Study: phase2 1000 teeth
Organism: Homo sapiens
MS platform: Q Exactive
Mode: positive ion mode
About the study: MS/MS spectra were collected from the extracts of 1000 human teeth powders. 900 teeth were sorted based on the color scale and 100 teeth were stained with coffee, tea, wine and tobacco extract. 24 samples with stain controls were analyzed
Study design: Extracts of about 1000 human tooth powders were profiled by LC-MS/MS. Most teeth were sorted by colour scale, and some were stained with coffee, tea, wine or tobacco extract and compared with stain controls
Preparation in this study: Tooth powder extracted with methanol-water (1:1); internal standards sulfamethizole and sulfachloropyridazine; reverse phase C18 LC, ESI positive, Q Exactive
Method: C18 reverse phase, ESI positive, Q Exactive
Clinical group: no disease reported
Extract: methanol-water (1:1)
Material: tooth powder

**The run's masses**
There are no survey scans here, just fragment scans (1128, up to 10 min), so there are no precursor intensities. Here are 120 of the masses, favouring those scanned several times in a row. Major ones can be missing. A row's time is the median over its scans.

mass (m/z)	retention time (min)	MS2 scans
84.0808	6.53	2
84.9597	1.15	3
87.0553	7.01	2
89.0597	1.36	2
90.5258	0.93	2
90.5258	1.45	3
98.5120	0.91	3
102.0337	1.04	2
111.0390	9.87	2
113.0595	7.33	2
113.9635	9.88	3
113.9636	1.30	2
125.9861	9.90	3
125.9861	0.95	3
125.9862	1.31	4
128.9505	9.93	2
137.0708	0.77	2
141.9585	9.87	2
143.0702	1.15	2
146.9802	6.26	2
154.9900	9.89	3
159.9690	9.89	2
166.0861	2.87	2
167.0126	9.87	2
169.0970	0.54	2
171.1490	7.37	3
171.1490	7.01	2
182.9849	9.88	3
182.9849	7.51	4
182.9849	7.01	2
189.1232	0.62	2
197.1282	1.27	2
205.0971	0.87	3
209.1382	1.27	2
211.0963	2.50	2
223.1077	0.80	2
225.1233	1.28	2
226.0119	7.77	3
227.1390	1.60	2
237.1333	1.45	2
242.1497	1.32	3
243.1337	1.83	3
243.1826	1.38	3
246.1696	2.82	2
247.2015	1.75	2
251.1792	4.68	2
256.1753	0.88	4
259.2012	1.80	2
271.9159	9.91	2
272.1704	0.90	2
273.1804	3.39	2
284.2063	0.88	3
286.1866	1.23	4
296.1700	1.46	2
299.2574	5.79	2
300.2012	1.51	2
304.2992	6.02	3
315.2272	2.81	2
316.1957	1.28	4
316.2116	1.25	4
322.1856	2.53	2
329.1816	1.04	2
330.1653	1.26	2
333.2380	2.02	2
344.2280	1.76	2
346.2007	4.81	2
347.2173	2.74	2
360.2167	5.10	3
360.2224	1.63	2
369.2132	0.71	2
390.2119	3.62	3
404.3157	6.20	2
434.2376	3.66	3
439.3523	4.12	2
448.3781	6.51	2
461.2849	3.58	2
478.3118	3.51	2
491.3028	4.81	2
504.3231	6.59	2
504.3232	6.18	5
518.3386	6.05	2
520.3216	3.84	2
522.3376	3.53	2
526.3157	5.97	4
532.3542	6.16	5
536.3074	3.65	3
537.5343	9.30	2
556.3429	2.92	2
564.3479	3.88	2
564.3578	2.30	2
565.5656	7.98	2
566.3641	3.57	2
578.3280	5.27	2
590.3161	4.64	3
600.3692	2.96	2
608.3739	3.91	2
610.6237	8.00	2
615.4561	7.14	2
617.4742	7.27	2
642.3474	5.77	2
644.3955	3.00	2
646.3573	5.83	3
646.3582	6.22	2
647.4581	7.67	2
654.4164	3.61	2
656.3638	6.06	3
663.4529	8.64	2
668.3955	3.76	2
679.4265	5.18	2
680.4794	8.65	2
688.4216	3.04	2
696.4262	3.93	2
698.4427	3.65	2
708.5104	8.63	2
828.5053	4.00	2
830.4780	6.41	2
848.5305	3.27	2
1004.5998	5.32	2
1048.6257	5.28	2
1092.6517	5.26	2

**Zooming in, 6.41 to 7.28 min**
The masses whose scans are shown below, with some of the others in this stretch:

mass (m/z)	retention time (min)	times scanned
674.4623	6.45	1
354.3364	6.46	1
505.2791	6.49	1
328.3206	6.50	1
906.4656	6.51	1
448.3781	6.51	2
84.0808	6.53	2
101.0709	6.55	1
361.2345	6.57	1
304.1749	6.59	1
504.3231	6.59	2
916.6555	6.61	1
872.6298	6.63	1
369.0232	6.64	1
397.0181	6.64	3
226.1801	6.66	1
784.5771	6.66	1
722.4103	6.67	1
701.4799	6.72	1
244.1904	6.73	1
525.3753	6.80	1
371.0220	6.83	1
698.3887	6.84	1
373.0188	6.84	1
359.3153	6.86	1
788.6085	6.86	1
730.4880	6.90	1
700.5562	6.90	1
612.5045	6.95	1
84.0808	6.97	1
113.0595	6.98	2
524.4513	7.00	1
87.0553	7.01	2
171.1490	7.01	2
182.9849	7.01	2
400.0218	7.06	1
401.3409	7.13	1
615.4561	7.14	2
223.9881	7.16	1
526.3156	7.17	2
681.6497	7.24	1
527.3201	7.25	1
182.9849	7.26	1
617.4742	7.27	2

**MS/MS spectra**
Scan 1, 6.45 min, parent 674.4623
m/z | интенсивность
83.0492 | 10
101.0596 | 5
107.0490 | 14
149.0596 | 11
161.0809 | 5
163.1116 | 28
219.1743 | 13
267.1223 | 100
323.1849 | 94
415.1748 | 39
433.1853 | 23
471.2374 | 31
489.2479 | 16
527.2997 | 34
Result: Likely CC(C)(C)c1cc(CCC(=O)OCC(CO)(CO)COC(=O)CCc2cc(C(C)(C)C)c(O)c(C(C)(C)C)c2)cc(C(C)(C)C)c1O (C39H60O8, [M+NH4]+). Confidence 0.77.
Annotated peaks:
  m/z 83.0492 C5H7O+
  m/z 101.0596 C5H9O2+
  m/z 107.0490 C7H7O+ hydroxybenzyl
  m/z 149.0596 C9H9O2+
  m/z 161.0809 C7H13O4+
  m/z 163.1116 C11H15O+
  m/z 219.1743 C15H23O+ (*Cc1cc(C(C)(C)C)c(O)c(C(C)(C)C)c1)
  m/z 267.1223 C14H19O5+
  m/z 323.1849 C18H27O5+
  m/z 433.1853 C23H29O8+
  m/z 489.2479 C27H37O8+
Structure candidates for C39H60O8 [M+NH4]+, most likely first:
  77% CC(C)(C)c1cc(CCC(=O)OCC(CO)(CO)COC(=O)CCc2cc(C(C)(C)C)c(O)c(C(C)(C)C)c2)cc(C(C)(C)C)c1O
  23% something else

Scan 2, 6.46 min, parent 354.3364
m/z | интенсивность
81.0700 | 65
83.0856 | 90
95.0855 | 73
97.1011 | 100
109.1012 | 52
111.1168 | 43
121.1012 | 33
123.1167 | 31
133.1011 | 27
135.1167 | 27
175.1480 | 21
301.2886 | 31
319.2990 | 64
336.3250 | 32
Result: Composition C22H44NO2+; not identified further. Confidence 0.96.
Annotated peaks:
  m/z 81.0700 C6H9+
  m/z 83.0856 C6H11+
  m/z 95.0855 C7H11+
  m/z 97.1011 C7H13+
  m/z 109.1012 C8H13+
  m/z 111.1168 C8H15+
  m/z 121.1012 C9H13+
  m/z 123.1167 C9H15+
  m/z 133.1011 C10H13+
  m/z 135.1167 C10H15+
  m/z 175.1480 C13H19+
  m/z 301.2886 C22H37+ (loss of 2 H2O + NH3)
  m/z 319.2990 C22H39O+ (loss of H2O + NH3)
  m/z 336.3250 C22H42NO+ (loss of H2O)

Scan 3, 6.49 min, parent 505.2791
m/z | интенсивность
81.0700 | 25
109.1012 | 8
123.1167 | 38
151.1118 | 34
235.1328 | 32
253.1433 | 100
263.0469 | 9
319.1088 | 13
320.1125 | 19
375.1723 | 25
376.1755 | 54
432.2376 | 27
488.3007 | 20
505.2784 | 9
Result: Tentative composition C28H41O8+. Confidence 0.60.
Annotated peaks:
  m/z 81.0700 C6H9+
  m/z 109.1012 C8H13+
  m/z 123.1167 C9H15+
  m/z 151.1118 C10H15O+
  m/z 235.1328 C14H19O3+
  m/z 253.1433 C14H21O4+
  m/z 505.2784 C28H41O8+ precursor

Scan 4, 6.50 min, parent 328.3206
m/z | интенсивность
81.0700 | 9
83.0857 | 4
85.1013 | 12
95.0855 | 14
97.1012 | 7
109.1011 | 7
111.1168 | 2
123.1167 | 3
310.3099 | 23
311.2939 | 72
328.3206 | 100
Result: [M+H]+ of C20H41NO2; probably NAE 18:0, CCCCCCCCCCCCCCCCCC(=O)NCCO or a near isomer. Confidence 0.82.
Annotated peaks:
  m/z 81.0700 C6H9+
  m/z 83.0857 C6H11+
  m/z 85.1013 C6H13+
  m/z 95.0855 C7H11+
  m/z 97.1012 C7H13+
  m/z 109.1011 C8H13+
  m/z 123.1167 C9H15+
  m/z 310.3099 C20H40NO+ (loss of H2O)
  m/z 311.2939 C20H39O2+ (loss of NH3)
  m/z 328.3206 C20H42NO2+ precursor

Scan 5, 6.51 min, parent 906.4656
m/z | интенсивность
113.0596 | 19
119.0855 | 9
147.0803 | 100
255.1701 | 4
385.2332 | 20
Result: Small ions: 119.0855 C9H11+, 113.0596 C6H9O2+. No confident formula. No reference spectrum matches.

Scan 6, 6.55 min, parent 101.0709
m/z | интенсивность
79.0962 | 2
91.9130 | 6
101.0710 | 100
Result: Composition C4H9N2O+; not identified further. This scan alone may not settle the call.

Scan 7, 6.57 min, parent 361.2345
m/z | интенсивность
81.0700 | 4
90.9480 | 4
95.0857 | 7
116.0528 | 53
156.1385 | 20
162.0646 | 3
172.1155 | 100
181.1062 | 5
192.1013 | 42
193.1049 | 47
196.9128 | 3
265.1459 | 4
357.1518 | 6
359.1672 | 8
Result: Tentative composition C18H37N2OS2+. Confidence 0.57.
Annotated peaks:
  m/z 95.0857 C7H11+
  m/z 116.0528 C5H10NS+
  m/z 156.1385 C9H18NO+
  m/z 172.1155 C9H18NS+
  m/z 193.1049 C12H17S+
Structure candidates for C18H36N2OS2 [M+H]+, most likely first:
  14% CCCCN(CCCC)C(=S)OC(=S)N(CCCC)CCCC (in silico)
  86% something else

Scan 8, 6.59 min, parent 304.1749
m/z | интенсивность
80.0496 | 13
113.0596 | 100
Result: Composition C14H26NO6+; not identified further. Confidence 0.98.
Annotated peaks:
  m/z 80.0496 C5H6N+
  m/z 113.0596 C6H9O2+

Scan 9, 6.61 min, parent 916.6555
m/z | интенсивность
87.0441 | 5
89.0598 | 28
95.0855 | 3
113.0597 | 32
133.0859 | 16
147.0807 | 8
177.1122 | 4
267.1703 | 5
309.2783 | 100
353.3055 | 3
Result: [M+NH4]+ of C46H90O16; probably CCCCCCCCC=CCCCCCCCC(=O)OCCOCCOCCOCCOCCOCCOCCOCCOCCOCCOCCOCCOCCOCCO or a near isomer. Confidence 0.73.
Annotated peaks:
  m/z 87.0441 C4H7O2+
  m/z 89.0598 C4H9O2+
  m/z 113.0597 C6H9O2+
  m/z 133.0859 C6H13O3+
  m/z 147.0807 C10H11O+
  m/z 309.2783 C20H37O2+

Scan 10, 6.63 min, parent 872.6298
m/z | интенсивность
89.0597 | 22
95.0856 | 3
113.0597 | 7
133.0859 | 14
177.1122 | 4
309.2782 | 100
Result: Likely formula C44H86O15 ([M+NH4]+, ion C44H90NO15+). Confidence 0.93.
Annotated peaks:
  m/z 89.0597 C4H9O2+
  m/z 113.0597 C6H9O2+
  m/z 133.0859 C6H13O3+
  m/z 309.2782 C20H37O2+
Structure candidates for C44H86O15 [M+NH4]+, most likely first:
  20% CCCCCCCCC=CCCCCCCCC(=O)OCCOCCOCCOCCOCCOCCOCCOCCOCCOCCOCCOCCOCCO (in silico)
  80% something else

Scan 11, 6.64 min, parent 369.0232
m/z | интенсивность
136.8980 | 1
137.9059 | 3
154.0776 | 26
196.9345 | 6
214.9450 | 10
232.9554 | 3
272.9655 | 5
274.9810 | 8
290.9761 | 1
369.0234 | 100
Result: Reads as inorganic or metal-containing ion. Confidence 0.80.

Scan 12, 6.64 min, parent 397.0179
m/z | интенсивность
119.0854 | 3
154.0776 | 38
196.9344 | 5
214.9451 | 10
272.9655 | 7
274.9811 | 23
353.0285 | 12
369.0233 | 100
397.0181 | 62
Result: Precursor loses CO to 369.0233, CO2 to 353.0285. Candidate ion formulas, none certain: C19H14BrN2O3+ 0.11. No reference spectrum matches.

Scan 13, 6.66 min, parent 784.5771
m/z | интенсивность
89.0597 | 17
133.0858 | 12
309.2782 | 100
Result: Likely formula C40H78O13 ([M+NH4]+, ion C40H82NO13+). Confidence 0.98.
Annotated peaks:
  m/z 89.0597 C4H9O2+
  m/z 133.0858 C6H13O3+
  m/z 309.2782 C20H37O2+
Structure candidates for C40H78O13 [M+NH4]+, most likely first:
  20% CCCCCCCCC=CCCCCCCCC(=O)OCCOCCOCCOCCOCCOCCOCCOCCOCCOCCOCCO (in silico)
  80% something else

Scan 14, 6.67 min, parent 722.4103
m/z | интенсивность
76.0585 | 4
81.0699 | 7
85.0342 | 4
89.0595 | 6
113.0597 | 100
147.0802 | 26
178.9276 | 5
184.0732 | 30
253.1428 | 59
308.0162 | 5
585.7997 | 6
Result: Small ions: 113.0597 C6H9O2+, 89.0595 C4H9O2+, 81.0699 C6H9+. Candidate ion formulas, none certain: C38H60NO12+ 0.47. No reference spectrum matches.

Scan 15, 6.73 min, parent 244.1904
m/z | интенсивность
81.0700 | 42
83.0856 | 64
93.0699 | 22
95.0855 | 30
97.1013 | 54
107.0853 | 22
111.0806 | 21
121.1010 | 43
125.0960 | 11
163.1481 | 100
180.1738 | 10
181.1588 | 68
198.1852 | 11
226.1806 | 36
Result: Likely formula C13H25NO3 ([M+H]+, ion C13H26NO3+). Confidence 0.90.
Annotated peaks:
  m/z 81.0700 C6H9+
  m/z 83.0856 C6H11+
  m/z 93.0699 C7H9+
  m/z 95.0855 C7H11+
  m/z 97.1013 C7H13+
  m/z 107.0853 C8H11+
  m/z 111.0806 C7H11O+
  m/z 121.1010 C9H13+
  m/z 125.0960 C8H13O+
  m/z 163.1481 C12H19+
  m/z 180.1738 C12H22N+ (loss of CH2O2 + H2O)
  m/z 181.1588 C12H21O+ (loss of CH5NO2)
  m/z 198.1852 C12H24NO+ (loss of CH2O2)
  m/z 226.1806 C13H24NO2+ (loss of H2O)
Structure candidates for C13H25NO3 [M+H]+, most likely first:
  13% 13-amino-13-oxotridecanoic acid, NC(=O)CCCCCCCCCCCC(=O)O (in silico)
  87% something else

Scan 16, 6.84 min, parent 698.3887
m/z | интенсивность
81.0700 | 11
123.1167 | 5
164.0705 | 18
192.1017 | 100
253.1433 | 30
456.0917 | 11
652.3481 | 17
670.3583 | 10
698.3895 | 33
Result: Precursor loses C2H6O to 652.3481. Candidate ion formulas, none certain: C39H56NO10+ 0.55. Under C39H56NO10+: fragment formulas: 670.3583 C37H52NO10+, 652.3481 C37H50NO9+, 253.1433 C14H21O4+, 192.1017 C11H14NO2+, 164.0705 C9H10NO2+, 123.1167 C9H15+, 81.0700 C6H9+. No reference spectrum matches.

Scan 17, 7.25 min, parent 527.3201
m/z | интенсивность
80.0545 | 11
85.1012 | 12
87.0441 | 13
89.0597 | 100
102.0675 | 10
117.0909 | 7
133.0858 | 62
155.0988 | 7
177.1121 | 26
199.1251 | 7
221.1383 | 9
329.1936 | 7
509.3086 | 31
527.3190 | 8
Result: Tentative composition C31H44NO6+. The selected precursor is its M+1 isotope peak. Confidence 0.88.

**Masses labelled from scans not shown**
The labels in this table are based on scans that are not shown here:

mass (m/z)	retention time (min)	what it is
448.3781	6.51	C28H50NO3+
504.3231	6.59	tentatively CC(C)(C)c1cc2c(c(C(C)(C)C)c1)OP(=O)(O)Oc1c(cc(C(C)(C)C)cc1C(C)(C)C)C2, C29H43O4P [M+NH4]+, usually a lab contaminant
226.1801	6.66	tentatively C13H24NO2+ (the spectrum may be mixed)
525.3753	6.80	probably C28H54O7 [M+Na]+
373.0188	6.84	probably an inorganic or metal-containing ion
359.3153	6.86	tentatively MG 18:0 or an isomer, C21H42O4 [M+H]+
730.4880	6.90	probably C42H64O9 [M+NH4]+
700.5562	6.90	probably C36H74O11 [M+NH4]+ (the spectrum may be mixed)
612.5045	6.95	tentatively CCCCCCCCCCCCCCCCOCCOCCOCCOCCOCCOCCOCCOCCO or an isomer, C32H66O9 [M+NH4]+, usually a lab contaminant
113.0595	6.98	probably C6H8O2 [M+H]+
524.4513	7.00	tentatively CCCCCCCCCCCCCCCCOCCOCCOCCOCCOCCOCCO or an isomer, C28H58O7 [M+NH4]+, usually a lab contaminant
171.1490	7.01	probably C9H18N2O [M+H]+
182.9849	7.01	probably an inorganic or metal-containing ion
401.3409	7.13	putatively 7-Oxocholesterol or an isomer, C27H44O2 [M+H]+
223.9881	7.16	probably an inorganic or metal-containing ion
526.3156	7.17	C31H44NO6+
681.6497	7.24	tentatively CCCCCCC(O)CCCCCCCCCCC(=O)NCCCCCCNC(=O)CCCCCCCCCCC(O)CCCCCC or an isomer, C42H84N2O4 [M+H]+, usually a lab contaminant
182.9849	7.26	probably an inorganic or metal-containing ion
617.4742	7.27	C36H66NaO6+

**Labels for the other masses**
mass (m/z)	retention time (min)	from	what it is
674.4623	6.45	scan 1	likely CC(C)(C)c1cc(CCC(=O)OCC(CO)(CO)COC(=O)CCc2cc(C(C)(C)C)c(O)c(C(C)(C)C)c2)cc(C(C)(C)C)c1O, C39H60O8 [M+NH4]+, usually a lab contaminant
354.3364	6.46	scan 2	C22H44NO2+
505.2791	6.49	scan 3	tentatively C28H41O8+
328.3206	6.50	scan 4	likely NAE 18:0 or an isomer, C20H41NO2 [M+H]+
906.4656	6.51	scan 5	unassigned
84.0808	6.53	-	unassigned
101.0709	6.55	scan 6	probably C4H9N2O+
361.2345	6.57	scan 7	tentatively C18H37N2OS2+
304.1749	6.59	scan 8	C14H26NO6+
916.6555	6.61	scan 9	likely CCCCCCCCC=CCCCCCCCC(=O)OCCOCCOCCOCCOCCOCCOCCOCCOCCOCCOCCOCCOCCOCCO or an isomer, C46H90O16 [M+NH4]+, usually a lab contaminant
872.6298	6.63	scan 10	probably C44H86O15 [M+NH4]+
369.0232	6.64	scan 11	probably an inorganic or metal-containing ion
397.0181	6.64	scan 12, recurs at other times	unassigned (perhaps background, or a peak's tail)
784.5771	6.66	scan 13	probably C40H78O13 [M+NH4]+
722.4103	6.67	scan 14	unassigned
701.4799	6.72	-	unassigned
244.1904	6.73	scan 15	probably C13H25NO3 [M+H]+
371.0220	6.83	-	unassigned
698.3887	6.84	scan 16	unassigned
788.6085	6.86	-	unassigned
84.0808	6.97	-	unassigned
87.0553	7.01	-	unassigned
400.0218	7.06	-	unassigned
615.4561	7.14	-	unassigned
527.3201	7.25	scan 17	perhaps an isotope peak of C31H44NO6+